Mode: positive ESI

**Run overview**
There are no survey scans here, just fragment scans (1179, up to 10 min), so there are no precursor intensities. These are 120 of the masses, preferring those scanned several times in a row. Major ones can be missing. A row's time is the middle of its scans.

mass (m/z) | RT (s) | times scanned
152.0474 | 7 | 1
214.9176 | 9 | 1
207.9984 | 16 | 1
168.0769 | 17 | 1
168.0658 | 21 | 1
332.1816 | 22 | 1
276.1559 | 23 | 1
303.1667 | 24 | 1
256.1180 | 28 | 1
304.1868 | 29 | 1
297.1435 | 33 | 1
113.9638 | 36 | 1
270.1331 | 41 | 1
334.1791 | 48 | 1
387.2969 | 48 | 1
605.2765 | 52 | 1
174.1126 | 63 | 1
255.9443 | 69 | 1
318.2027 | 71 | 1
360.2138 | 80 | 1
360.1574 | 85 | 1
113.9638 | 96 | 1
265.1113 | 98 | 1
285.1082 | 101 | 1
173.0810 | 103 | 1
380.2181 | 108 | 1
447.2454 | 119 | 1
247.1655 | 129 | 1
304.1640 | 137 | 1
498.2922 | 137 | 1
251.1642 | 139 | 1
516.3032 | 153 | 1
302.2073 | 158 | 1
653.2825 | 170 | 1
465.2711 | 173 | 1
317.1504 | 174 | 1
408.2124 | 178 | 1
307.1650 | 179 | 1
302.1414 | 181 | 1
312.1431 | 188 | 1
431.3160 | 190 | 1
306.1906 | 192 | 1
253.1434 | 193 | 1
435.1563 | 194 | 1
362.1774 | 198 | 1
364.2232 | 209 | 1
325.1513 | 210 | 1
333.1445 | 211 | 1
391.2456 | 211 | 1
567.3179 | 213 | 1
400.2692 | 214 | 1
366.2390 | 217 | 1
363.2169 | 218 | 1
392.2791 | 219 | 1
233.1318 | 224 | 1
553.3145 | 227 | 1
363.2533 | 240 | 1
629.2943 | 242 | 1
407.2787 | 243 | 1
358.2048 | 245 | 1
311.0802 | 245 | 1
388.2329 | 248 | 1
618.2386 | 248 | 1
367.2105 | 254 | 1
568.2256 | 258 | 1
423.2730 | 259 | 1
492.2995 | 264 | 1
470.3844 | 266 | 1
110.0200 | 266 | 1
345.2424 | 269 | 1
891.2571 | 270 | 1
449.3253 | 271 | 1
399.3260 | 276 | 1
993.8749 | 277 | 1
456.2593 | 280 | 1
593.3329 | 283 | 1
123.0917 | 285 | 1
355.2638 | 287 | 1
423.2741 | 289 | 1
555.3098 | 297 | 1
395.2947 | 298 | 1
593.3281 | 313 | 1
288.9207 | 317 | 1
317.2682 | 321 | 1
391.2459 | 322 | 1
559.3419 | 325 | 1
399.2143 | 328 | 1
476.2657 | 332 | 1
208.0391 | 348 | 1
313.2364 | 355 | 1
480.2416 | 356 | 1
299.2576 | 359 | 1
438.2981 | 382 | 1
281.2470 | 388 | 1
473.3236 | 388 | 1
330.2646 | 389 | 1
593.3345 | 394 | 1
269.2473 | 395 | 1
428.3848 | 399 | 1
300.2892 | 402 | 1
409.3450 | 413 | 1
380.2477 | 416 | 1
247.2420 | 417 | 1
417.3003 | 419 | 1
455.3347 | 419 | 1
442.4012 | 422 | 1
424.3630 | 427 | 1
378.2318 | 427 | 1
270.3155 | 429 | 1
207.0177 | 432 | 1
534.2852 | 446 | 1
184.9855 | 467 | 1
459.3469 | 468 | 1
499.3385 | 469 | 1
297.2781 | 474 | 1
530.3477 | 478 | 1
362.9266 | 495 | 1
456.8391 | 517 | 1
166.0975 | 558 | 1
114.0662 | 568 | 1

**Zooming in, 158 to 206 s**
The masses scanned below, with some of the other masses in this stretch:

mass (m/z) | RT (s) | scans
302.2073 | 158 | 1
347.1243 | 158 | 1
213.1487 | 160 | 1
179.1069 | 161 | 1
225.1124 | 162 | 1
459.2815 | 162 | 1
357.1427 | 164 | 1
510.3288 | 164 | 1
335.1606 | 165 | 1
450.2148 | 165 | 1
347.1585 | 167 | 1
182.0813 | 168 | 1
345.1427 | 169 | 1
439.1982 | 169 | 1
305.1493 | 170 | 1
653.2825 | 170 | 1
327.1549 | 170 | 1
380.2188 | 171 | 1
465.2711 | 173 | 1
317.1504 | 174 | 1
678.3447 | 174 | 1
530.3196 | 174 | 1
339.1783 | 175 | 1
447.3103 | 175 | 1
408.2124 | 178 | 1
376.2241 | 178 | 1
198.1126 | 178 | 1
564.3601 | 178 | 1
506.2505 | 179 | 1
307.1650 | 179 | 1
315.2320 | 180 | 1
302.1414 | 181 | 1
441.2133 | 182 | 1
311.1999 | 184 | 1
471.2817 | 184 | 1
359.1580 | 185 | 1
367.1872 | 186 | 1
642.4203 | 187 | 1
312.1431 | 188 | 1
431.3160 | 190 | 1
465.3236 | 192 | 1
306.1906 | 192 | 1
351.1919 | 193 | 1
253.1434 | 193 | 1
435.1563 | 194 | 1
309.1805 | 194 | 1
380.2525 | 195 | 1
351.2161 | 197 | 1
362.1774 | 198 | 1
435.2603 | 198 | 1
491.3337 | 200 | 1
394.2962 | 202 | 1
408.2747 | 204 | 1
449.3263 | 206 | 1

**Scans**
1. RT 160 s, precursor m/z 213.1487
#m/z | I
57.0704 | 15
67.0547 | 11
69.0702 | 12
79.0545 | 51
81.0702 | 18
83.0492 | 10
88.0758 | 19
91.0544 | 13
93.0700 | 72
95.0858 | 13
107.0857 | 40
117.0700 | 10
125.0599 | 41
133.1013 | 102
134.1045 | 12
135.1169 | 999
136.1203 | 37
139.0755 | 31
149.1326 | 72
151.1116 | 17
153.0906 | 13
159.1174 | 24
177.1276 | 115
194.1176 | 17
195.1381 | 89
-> Ion formula C12H21O3+; adduct and structure open. Estimated probability 1.00.
Peak assignments: 79.0545 C6H7+ (loss of C6H14O3); 93.0700 C7H9+ (loss of C5H12O3); 107.0857 C8H11+ (loss of C4H10O3); 125.0599 C7H9O2+ (loss of C5H12O); 133.1013 C10H13+; 135.1169 C10H15+ (loss of C2H6O3); 149.1326 C11H17+ (loss of CH2O2 + H2O); 177.1276 C12H17O+ (loss of 2 H2O); 195.1381 C12H19O2+ (loss of H2O)

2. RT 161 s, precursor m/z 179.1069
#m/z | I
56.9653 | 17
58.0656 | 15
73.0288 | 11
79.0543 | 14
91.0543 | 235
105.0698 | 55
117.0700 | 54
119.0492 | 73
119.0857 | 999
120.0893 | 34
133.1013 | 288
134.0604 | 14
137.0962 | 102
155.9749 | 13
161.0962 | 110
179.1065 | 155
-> Ion formula C11H15O2+; adduct and structure open. Estimated probability 1.00.
Peak assignments: 91.0543 C7H7+ (loss of C4H8O2); 105.0698 C8H9+ (loss of C3H6O2); 117.0700 C9H9+ (loss of C2H6O2); 119.0492 C8H7O+ (loss of C3H8O); 119.0857 C9H11+ (loss of C2H4O2); 133.1013 C10H13+ (loss of CH2O2); 137.0962 C9H13O+ (loss of C2H2O); 161.0962 C11H13O+ (loss of H2O); 179.1065 C11H15O2+ precursor

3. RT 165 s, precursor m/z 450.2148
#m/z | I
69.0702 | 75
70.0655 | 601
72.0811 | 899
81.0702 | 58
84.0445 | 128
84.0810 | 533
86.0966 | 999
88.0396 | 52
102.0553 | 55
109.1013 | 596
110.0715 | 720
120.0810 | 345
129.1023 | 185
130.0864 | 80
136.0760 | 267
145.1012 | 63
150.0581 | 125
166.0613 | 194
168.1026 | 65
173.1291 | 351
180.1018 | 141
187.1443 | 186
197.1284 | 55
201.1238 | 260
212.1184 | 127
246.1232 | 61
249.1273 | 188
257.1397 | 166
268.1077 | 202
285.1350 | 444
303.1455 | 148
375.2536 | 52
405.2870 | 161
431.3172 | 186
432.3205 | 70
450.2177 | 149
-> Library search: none. No confident formula. Small ions: 145.1012 C11H13+, 136.0760 C8H10NO+, 130.0864 C6H12NO2+, 120.0810 C8H10N+, 109.1013 C8H13+, 102.0553 C4H8NO2+, 88.0396 C3H6NO2+, 86.0966 C5H12N+, 84.0810 C5H10N+, 84.0445 C4H6NO+, 81.0702 C6H9+, 72.0811 C4H10N+, 70.0655 C4H8N+, 69.0702 C5H9+.

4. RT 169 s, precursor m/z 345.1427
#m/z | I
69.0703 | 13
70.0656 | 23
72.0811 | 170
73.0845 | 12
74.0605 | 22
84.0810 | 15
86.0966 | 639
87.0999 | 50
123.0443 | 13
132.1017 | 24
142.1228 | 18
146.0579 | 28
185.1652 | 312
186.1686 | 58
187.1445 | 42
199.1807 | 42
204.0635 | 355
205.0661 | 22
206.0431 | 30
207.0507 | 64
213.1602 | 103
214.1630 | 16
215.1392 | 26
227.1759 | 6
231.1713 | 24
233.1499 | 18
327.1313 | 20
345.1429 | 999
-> Tentative composition C18H21N2O5+. This ion alone may not settle the call. Estimated probability 0.77.
Peak assignments: 72.0811 C4H10N+; 86.0966 C5H12N+; 345.1429 C18H21N2O5+ precursor

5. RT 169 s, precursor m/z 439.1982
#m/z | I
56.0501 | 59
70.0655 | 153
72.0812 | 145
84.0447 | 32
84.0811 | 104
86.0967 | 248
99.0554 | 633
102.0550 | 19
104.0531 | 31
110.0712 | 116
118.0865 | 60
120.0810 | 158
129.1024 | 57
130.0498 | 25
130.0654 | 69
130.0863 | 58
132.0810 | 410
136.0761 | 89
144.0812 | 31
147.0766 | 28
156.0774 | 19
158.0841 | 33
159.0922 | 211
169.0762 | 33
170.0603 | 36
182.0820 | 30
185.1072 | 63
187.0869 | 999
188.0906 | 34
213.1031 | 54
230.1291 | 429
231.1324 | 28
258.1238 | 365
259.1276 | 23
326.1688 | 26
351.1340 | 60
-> Likely CC(N)C(=O)NC(Cc1c[nH]c2ccccc12)C(=O)NC(Cc1ccc(O)cc1)C(=O)O or a close isomer (C23H26N4O5, [M+H]+). Estimated probability 0.74. Likely class: Polypeptides.
Peak assignments: 56.0501 C3H6N+; 70.0655 C4H8N+; 72.0812 C4H10N+; 84.0811 C5H10N+; 86.0967 C5H12N+; 99.0554 C4H7N2O+; 110.0712 C5H8N3+; 118.0865 C5H12NO2+; 120.0810 C8H10N+; 129.1024 C6H13N2O+; 130.0654 C9H8N+; 130.0863 C6H12NO2+; 132.0810 C9H10N+; 136.0761 C8H10NO+; 159.0922 C10H11N2+; 185.1072 C12H13N2+; 187.0869 C11H11N2O+; 213.1031 C13H13N2O+; 230.1291 C13H16N3O+; 258.1238 C14H16N3O2+ (loss of C9H11NO3); 351.1340 C20H19N2O4+ (loss of C3H8N2O)

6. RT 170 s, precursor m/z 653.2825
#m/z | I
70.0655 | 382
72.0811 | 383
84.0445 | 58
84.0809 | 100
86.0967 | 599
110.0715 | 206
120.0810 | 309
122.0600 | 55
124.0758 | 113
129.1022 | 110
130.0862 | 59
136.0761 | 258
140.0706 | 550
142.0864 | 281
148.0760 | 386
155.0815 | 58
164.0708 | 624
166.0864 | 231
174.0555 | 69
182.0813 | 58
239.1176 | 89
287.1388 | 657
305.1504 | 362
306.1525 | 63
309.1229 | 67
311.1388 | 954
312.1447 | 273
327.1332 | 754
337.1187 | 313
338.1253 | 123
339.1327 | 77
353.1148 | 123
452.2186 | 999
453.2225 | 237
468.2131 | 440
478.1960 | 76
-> Tentative composition C33H41N4O10+. Estimated probability 0.54.
Peak assignments: 70.0655 C4H8N+; 72.0811 C4H10N+; 84.0445 C4H6NO+; 84.0809 C5H10N+; 86.0967 C5H12N+; 110.0715 C5H8N3+; 120.0810 C8H10N+; 122.0600 C7H8NO+; 124.0758 C7H10NO+; 129.1022 C6H13N2O+; 130.0862 C6H12NO2+; 136.0761 C8H10NO+; 140.0706 C7H10NO2+; 142.0864 C7H12NO2+; 148.0760 C9H10NO+; 155.0815 C7H11N2O2+; 164.0708 C9H10NO2+; 166.0864 C9H12NO2+; 174.0555 C10H8NO2+; 182.0813 C9H12NO3+; 239.1176 C15H15N2O+; 287.1388 C16H19N2O3+; 305.1504 C16H21N2O4+; 309.1229 C18H17N2O3+; 311.1388 C18H19N2O3+; 327.1332 C18H19N2O4+; 337.1187 C19H17N2O4+; 338.1253 C16H20NO7+; 339.1327 C19H19N2O4+; 353.1148 C19H17N2O5+; 452.2186 C25H30N3O5+; 468.2131 C25H30N3O6+ (loss of C8H11NO4); 478.1960 C26H28N3O6+ (loss of C7H13NO4)

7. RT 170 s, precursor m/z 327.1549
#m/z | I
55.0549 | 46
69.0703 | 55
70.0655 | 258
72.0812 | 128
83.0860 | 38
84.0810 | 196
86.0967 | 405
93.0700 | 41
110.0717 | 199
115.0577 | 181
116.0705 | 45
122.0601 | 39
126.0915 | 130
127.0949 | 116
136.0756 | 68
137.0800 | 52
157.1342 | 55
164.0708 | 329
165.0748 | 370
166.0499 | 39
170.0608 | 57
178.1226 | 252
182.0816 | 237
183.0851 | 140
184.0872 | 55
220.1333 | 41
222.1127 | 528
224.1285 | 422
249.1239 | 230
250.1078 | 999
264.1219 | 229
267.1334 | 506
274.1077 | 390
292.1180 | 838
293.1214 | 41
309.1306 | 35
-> Tentative composition C15H23N2O6+. Estimated probability 0.52.
Peak assignments: 55.0549 C4H7+; 69.0703 C5H9+; 70.0655 C4H8N+; 72.0812 C4H10N+; 84.0810 C5H10N+; 86.0967 C5H12N+; 93.0700 C7H9+; 116.0705 C5H10NO2+; 126.0915 C7H12NO+; 136.0756 C8H10NO+ (loss of C7H13NO5); 157.1342 C8H17N2O+ (loss of C7H6O5); 164.0708 C9H10NO2+ (loss of C6H13NO4); 170.0608 C11H8NO+; 178.1226 C11H16NO+ (loss of C4H7NO5); 182.0816 C9H12NO3+ (loss of C6H11NO3); 220.1333 C13H18NO2+ (loss of C2H5NO4); 222.1127 C12H16NO3+ (loss of C3H7NO3); 224.1285 C12H18NO3+ (loss of C3H5NO3); 249.1239 C13H17N2O3+ (loss of C2H6O3); 250.1078 C13H16NO4+ (loss of C2H7NO2); 264.1219 C14H18NO4+ (loss of CH5NO2); 267.1334 C13H19N2O4+ (loss of C2H4O2); 274.1077 C15H16NO4+ (loss of 2 H2O + NH3); 292.1180 C15H18NO5+ (loss of H2O + NH3)

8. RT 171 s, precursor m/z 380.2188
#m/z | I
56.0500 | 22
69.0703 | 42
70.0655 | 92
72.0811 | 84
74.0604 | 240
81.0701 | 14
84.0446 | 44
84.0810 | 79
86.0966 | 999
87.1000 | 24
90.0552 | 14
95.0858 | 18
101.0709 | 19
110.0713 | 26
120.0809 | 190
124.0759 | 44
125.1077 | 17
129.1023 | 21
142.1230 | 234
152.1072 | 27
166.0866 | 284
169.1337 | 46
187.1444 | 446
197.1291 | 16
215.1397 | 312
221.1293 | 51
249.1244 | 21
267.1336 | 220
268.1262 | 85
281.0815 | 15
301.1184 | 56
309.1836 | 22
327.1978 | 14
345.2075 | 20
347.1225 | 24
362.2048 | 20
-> Tentatively Thr-Ile-Phe, CCC(C)C(NC(=O)C(N)C(C)O)C(=O)NC(Cc1ccccc1)C(=O)O or a related isomer (C19H29N3O5, [M+H]+). Estimated probability 0.52. Likely class: Polypeptides.
Peak assignments: 69.0703 C5H9+; 70.0655 C4H8N+; 72.0811 C4H10N+; 74.0604 C3H8NO+; 84.0446 C4H6NO+; 84.0810 C5H10N+; 86.0966 C5H12N+; 120.0809 C8H10N+; 124.0759 C7H10NO+; 142.1230 C8H16NO+; 166.0866 C9H12NO2+; 169.1337 C9H17N2O+; 187.1444 C9H19N2O2+ (loss of C10H11NO3); 215.1397 C10H19N2O3+ (loss of C9H11NO2); 221.1293 C12H17N2O2+ (loss of C7H13NO3); 267.1336 C13H19N2O4+ (loss of C6H11NO)

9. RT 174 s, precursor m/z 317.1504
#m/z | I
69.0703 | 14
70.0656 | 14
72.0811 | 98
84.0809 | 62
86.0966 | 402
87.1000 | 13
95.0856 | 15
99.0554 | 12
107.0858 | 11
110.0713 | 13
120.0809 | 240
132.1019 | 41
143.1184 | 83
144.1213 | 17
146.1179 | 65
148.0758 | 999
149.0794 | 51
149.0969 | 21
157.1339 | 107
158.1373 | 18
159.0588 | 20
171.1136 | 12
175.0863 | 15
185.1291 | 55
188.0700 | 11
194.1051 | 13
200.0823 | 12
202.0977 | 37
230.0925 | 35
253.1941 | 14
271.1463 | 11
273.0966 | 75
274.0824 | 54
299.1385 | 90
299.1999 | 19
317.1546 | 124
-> C17H21N2O4+; most likely C17H20N2O4 as [M+H]+. No structure assigned. Estimated probability 0.78.
Peak assignments: 72.0811 C4H10N+; 84.0809 C5H10N+; 86.0966 C5H12N+; 120.0809 C8H10N+ (loss of C9H11NO4); 132.1019 C6H14NO2+ (loss of C11H7NO2); 143.1184 C7H15N2O+ (loss of C10H6O3); 146.1179 C7H16NO2+ (loss of C10H5NO2); 148.0758 C9H10NO+ (loss of C8H11NO3); 185.1291 C9H17N2O2+ (loss of C8H4O2); 299.1385 C17H19N2O3+ (loss of H2O)

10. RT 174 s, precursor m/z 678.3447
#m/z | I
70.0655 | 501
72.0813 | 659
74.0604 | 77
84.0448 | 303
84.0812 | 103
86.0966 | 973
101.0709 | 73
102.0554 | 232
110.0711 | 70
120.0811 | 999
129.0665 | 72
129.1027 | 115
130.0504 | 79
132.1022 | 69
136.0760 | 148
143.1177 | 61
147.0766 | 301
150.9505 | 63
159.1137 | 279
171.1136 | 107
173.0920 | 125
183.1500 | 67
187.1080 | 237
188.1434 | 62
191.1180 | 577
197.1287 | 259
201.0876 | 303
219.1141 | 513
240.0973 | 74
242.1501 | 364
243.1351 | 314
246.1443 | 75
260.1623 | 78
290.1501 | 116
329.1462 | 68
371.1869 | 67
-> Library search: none. No confident formula. Small ions: 173.0920 C7H13N2O3+, 147.0766 C5H11N2O3+, 136.0760 C8H10NO+, 132.1022 C6H14NO2+, 130.0504 C5H8NO3+, 129.1027 C6H13N2O+, 120.0811 C8H10N+, 110.0711 C5H8N3+, 102.0554 C4H8NO2+, 101.0709 C4H9N2O+, 86.0966 C5H12N+, 84.0812 C5H10N+, 84.0448 C4H6NO+, 74.0604 C3H8NO+, 72.0813 C4H10N+, 70.0655 C4H8N+.

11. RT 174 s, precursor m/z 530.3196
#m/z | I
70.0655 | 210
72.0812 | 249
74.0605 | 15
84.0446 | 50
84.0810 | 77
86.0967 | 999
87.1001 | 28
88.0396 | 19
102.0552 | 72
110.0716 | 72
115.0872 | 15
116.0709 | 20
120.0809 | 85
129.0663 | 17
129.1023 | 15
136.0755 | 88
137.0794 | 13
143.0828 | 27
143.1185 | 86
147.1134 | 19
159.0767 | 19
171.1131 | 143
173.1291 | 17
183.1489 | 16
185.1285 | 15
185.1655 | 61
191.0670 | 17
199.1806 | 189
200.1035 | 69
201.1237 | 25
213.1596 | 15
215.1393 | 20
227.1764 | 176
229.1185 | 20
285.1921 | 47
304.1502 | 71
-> C24H44N5O8+; most likely C24H43N5O8 as [M+H]+. No structure assigned. Estimated probability 0.97.
Peak assignments: 70.0655 C4H8N+; 72.0812 C4H10N+; 84.0446 C4H6NO+; 84.0810 C5H10N+; 86.0967 C5H12N+; 102.0552 C4H8NO2+; 110.0716 C5H8N3+; 120.0809 C8H10N+; 136.0755 C8H10NO+; 143.1185 C7H15N2O+; 171.1131 C8H15N2O2+; 185.1655 C10H21N2O+; 199.1806 C11H23N2O+; 200.1035 C8H14N3O3+; 227.1764 C12H23N2O2+; 285.1921 C13H25N4O3+; 304.1502 C12H22N3O6+

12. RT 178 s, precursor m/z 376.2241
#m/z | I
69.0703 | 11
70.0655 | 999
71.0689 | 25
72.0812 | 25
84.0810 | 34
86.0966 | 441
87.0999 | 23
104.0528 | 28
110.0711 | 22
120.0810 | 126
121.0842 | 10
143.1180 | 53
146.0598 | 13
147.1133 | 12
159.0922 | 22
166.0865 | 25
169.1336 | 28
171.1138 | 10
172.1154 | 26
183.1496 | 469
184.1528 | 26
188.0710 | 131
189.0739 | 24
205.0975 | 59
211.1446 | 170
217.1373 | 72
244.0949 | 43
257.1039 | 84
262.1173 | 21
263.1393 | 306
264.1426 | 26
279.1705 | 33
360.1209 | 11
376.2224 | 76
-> C20H30N3O4+; most likely C20H29N3O4 as [M+H]+. No structure assigned. Estimated probability 0.74.
Peak assignments: 70.0655 C4H8N+; 86.0966 C5H12N+; 120.0810 C8H10N+; 143.1180 C7H15N2O+; 183.1496 C10H19N2O+ (loss of C10H11NO3); 188.0710 C11H10NO2+ (loss of C9H20N2O2); 205.0975 C11H13N2O2+ (loss of C9H17NO2); 211.1446 C11H19N2O2+ (loss of C9H11NO2); 263.1393 C14H19N2O3+ (loss of C6H11NO); 376.2224 C20H30N3O4+ precursor

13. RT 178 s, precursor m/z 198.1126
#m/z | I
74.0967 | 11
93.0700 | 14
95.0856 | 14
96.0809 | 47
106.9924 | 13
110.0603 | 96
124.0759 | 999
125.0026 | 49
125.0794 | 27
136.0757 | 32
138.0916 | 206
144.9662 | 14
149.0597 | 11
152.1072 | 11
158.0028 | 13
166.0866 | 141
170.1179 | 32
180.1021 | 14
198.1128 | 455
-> C10H16NO3+; most likely C10H15NO3 as [M+H]+. No structure assigned. Estimated probability 0.73.
Peak assignments: 96.0809 C6H10N+ (loss of C4H6O3); 110.0603 C6H8NO+ (loss of C4H8O2); 124.0759 C7H10NO+ (loss of C3H6O2); 138.0916 C8H12NO+ (loss of C2H4O2); 166.0866 C9H12NO2+ (loss of CH4O); 198.1128 C10H16NO3+ precursor

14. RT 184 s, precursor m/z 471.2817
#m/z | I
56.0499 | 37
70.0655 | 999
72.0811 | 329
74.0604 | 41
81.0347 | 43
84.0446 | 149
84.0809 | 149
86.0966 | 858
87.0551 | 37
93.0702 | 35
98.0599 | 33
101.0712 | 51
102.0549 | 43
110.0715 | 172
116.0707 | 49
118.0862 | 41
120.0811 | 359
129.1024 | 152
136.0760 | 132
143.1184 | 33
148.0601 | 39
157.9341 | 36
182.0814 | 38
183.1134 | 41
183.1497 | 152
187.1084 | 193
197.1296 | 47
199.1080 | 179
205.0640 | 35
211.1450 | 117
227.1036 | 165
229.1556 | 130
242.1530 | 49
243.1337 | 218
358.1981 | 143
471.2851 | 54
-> C22H39N4O7+; most likely C22H38N4O7 as [M+H]+. No structure assigned. Estimated probability 0.96.
Peak assignments: 70.0655 C4H8N+; 72.0811 C4H10N+; 74.0604 C3H8NO+; 84.0446 C4H6NO+; 84.0809 C5H10N+; 86.0966 C5H12N+; 101.0712 C4H9N2O+; 102.0549 C4H8NO2+; 110.0715 C5H8N3+; 116.0707 C5H10NO2+; 118.0862 C5H12NO2+; 120.0811 C8H10N+; 129.1024 C6H13N2O+; 136.0760 C8H10NO+; 183.1134 C9H15N2O2+; 183.1497 C10H19N2O+; 187.1084 C8H15N2O3+; 197.1296 C10H17N2O2+; 199.1080 C9H15N2O3+; 211.1450 C11H19N2O2+; 227.1036 C10H15N2O4+; 229.1556 C11H21N2O3+; 243.1337 C11H19N2O4+; 358.1981 C16H28N3O6+ (loss of C6H11NO); 471.2851 C22H39N4O7+ precursor

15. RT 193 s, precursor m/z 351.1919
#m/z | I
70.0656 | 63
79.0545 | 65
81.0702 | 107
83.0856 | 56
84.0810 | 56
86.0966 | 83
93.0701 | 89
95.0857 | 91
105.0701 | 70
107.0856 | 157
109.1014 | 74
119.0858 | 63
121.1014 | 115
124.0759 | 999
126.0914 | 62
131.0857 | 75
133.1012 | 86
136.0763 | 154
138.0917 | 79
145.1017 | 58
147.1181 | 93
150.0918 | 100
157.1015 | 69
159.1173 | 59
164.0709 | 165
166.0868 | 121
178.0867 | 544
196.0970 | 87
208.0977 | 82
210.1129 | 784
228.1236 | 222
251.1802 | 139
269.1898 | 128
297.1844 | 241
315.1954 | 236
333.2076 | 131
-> Ion formula C18H27N2O5+; adduct and structure open. This ion alone may not settle the call. Estimated probability 0.94.
Peak assignments: 70.0656 C4H8N+; 79.0545 C6H7+; 81.0702 C6H9+; 83.0856 C6H11+; 84.0810 C5H10N+; 86.0966 C5H12N+; 93.0701 C7H9+; 95.0857 C7H11+; 105.0701 C8H9+; 107.0856 C8H11+; 109.1014 C8H13+; 119.0858 C9H11+; 121.1014 C9H13+; 124.0759 C7H10NO+; 126.0914 C7H12NO+; 131.0857 C10H11+; 133.1012 C10H13+; 136.0763 C8H10NO+; 138.0917 C8H12NO+; 145.1017 C11H13+; 150.0918 C9H12NO+; 157.1015 C12H13+ (loss of C6H14N2O5); 159.1173 C12H15+ (loss of C6H12N2O5); 164.0709 C9H10NO2+ (loss of C9H17NO3); 166.0868 C9H12NO2+ (loss of C9H15NO3); 178.0867 C10H12NO2+ (loss of C8H15NO3); 196.0970 C10H14NO3+ (loss of C8H13NO2); 208.0977 C11H14NO3+ (loss of C7H13NO2); 210.1129 C11H16NO3+ (loss of C7H11NO2); 228.1236 C11H18NO4+ (loss of C7H9NO)

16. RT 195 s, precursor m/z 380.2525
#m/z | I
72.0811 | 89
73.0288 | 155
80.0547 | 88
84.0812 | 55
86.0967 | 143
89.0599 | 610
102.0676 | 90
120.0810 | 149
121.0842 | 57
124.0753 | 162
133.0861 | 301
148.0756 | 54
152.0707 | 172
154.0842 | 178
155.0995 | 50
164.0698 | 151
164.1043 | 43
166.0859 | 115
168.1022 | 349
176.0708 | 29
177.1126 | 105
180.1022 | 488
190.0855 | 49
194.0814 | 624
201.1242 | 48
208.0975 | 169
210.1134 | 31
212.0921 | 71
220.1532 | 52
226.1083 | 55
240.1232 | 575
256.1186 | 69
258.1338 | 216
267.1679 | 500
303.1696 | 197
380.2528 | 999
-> Tentative composition C18H35N3NaO4+. This scan alone may not settle the call. Estimated probability 0.66.
Peak assignments: 72.0811 C4H10N+; 73.0288 C3H5O2+; 84.0812 C5H10N+; 86.0967 C5H12N+; 120.0810 C8H10N+; 124.0753 C7H10NO+; 148.0756 C9H10NO+; 152.0707 C8H10NO2+; 154.0842 C6H13NNaO2+; 164.0698 C9H10NO2+; 164.1043 C8H15NNaO+; 166.0859 C9H12NO2+; 168.1022 C9H14NO2+; 176.0708 C10H10NO2+; 180.1022 C10H14NO2+; 190.0855 C11H12NO2+; 194.0814 C10H12NO3+; 208.0975 C11H14NO3+; 210.1134 C11H16NO3+; 212.0921 C10H14NO4+; 226.1083 C11H16NO4+; 240.1232 C12H18NO4+; 267.1679 C12H24N2NaO3+ (loss of C6H11NO); 380.2528 C18H35N3NaO4+ precursor

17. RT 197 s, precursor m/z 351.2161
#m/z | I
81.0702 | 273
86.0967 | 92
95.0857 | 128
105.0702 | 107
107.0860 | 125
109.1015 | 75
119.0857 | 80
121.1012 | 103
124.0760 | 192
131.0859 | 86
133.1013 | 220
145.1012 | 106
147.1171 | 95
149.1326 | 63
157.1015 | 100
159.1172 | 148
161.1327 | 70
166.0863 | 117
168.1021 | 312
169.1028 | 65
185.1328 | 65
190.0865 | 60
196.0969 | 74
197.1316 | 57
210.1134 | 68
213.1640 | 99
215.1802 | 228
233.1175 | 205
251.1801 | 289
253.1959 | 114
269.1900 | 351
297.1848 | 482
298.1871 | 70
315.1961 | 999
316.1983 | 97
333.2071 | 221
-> Ion formula C20H31O5+; adduct and structure open. Estimated probability 1.00.
Peak assignments: 81.0702 C6H9+; 95.0857 C7H11+; 105.0702 C8H9+; 107.0860 C8H11+; 109.1015 C8H13+; 119.0857 C9H11+; 121.1012 C9H13+; 131.0859 C10H11+; 133.1013 C10H13+; 145.1012 C11H13+; 147.1171 C11H15+; 149.1326 C11H17+; 157.1015 C12H13+ (loss of C8H18O5); 159.1172 C12H15+ (loss of C8H16O5); 161.1327 C12H17+ (loss of C8H14O5); 185.1328 C14H17+ (loss of C6H14O5); 213.1640 C16H21+ (loss of C4H10O5); 215.1802 C16H23+ (loss of C4H8O5); 233.1175 C14H17O3+ (loss of C6H14O2); 251.1801 C19H23+; 253.1959 C19H25+; 269.1900 C19H25O+; 297.1848 C20H25O2+ (loss of 3 H2O); 315.1961 C20H27O3+ (loss of 2 H2O); 333.2071 C20H29O4+ (loss of H2O)

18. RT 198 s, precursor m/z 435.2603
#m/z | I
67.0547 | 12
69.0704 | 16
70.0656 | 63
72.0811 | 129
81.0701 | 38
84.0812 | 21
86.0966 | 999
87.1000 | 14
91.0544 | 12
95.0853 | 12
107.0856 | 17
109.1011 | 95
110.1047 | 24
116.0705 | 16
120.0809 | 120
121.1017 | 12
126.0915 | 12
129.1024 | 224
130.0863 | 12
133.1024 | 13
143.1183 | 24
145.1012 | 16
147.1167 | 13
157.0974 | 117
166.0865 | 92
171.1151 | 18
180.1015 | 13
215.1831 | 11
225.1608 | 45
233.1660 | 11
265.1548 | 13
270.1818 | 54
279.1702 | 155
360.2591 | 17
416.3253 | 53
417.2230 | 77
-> C22H35N4O5+; most likely C22H34N4O5 as [M+H]+. No structure assigned. Estimated probability 0.97. Likely class: Polypeptides.
Peak assignments: 70.0656 C4H8N+; 72.0811 C4H10N+; 86.0966 C5H12N+; 109.1011 C8H13+; 120.0809 C8H10N+; 129.1024 C6H13N2O+; 157.0974 C7H13N2O2+; 166.0865 C9H12NO2+; 225.1608 C12H21N2O2+; 270.1818 C13H24N3O3+ (loss of C9H11NO2); 279.1702 C15H23N2O3+ (loss of C7H12N2O2)
Candidates for C22H34N4O5 [M+H]+, with the chance of each: CC(C)CC(NC(=O)CNC(=O)C(N)C(C)C)C(=O)NC(Cc1ccccc1)C(=O)O (in silico), p=14%; something else, p=86%

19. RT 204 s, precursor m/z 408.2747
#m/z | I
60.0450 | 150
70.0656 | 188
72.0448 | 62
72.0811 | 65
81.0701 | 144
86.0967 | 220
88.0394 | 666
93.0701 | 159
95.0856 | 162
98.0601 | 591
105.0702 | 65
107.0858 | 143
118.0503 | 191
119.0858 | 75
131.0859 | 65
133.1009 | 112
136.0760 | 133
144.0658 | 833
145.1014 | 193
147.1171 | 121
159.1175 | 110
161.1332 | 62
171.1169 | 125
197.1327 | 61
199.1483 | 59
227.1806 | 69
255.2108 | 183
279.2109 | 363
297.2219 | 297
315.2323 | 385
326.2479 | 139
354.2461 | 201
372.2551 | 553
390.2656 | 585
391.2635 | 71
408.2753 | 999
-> Ion formula C23H38NO5+; adduct and structure open. Estimated probability 0.98.
Peak assignments: 60.0450 C2H6NO+; 70.0656 C4H8N+; 72.0448 C3H6NO+; 72.0811 C4H10N+; 81.0701 C6H9+; 86.0967 C5H12N+; 88.0394 C3H6NO2+; 93.0701 C7H9+; 95.0856 C7H11+; 98.0601 C5H8NO+; 105.0702 C8H9+; 107.0858 C8H11+; 118.0503 C4H8NO3+; 119.0858 C9H11+; 131.0859 C10H11+; 133.1009 C10H13+; 136.0760 C8H10NO+; 144.0658 C6H10NO3+; 145.1014 C11H13+; 147.1171 C11H15+; 159.1175 C12H15+; 161.1332 C12H17+; 171.1169 C13H15+; 197.1327 C15H17+; 199.1483 C15H19+; 227.1806 C17H23+ (loss of C6H15NO5); 255.2108 C19H27+ (loss of C4H11NO5); 279.2109 C21H27+; 297.2219 C21H29O+; 315.2323 C21H31O2+ (loss of C2H7NO3); 326.2479 C22H32NO+; 372.2551 C23H34NO3+ (loss of 2 H2O); 390.2656 C23H36NO4+ (loss of H2O); 408.2753 C23H38NO5+ precursor

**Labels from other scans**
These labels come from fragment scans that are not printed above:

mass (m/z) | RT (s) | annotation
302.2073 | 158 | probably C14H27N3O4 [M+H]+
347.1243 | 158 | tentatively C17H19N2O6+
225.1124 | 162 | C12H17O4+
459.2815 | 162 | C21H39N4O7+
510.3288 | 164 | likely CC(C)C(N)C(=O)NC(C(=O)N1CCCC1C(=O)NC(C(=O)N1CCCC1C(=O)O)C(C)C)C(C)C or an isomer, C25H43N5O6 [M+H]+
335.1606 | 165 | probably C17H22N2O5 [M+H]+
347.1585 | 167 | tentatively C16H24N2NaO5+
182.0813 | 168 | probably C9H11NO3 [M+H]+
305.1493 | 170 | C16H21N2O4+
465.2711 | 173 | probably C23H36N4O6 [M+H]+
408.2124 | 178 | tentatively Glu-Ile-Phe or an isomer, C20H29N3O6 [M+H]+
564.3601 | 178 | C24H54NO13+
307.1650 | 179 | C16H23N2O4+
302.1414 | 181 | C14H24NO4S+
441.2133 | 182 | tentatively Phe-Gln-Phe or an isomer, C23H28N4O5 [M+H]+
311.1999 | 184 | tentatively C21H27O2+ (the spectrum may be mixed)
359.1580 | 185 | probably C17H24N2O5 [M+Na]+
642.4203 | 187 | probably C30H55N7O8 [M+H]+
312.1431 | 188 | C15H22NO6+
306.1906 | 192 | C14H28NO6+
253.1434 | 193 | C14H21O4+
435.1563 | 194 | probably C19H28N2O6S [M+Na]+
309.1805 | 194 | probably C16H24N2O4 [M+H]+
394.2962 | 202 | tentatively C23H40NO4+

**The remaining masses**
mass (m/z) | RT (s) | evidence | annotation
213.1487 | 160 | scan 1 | C12H21O3+
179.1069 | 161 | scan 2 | C11H15O2+
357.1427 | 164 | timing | probably [M+Na]+ of the molecule that gives 335.1606 (C17H22N2O5)
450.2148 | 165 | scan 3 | unknown
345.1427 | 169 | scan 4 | tentatively C18H21N2O5+
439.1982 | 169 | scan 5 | likely CC(N)C(=O)NC(Cc1c[nH]c2ccccc12)C(=O)NC(Cc1ccc(O)cc1)C(=O)O or an isomer, C23H26N4O5 [M+H]+
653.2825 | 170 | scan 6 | tentatively C33H41N4O10+
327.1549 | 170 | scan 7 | tentatively C15H23N2O6+
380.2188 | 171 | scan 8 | tentatively Thr-Ile-Phe or an isomer, C19H29N3O5 [M+H]+
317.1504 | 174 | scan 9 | probably C17H20N2O4 [M+H]+
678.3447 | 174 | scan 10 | unknown
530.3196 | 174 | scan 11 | probably C24H43N5O8 [M+H]+
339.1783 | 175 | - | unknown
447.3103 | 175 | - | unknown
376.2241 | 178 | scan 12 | probably C20H29N3O4 [M+H]+
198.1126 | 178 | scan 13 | probably C10H15NO3 [M+H]+
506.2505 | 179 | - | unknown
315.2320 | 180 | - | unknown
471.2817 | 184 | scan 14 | probably C22H38N4O7 [M+H]+
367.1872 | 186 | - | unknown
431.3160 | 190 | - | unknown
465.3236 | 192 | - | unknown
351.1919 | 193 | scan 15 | probably C18H27N2O5+
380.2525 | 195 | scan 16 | tentatively C18H35N3NaO4+
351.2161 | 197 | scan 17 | C20H31O5+
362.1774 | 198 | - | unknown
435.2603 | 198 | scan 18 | probably C22H34N4O5 [M+H]+
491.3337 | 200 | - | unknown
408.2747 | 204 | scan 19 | C23H38NO5+
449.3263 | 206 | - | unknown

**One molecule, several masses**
- At 165 s, 2 masses probably come from one molecule, C17H22N2O5: 335.1606 [M+H]+ and 357.1427 [M+Na]+.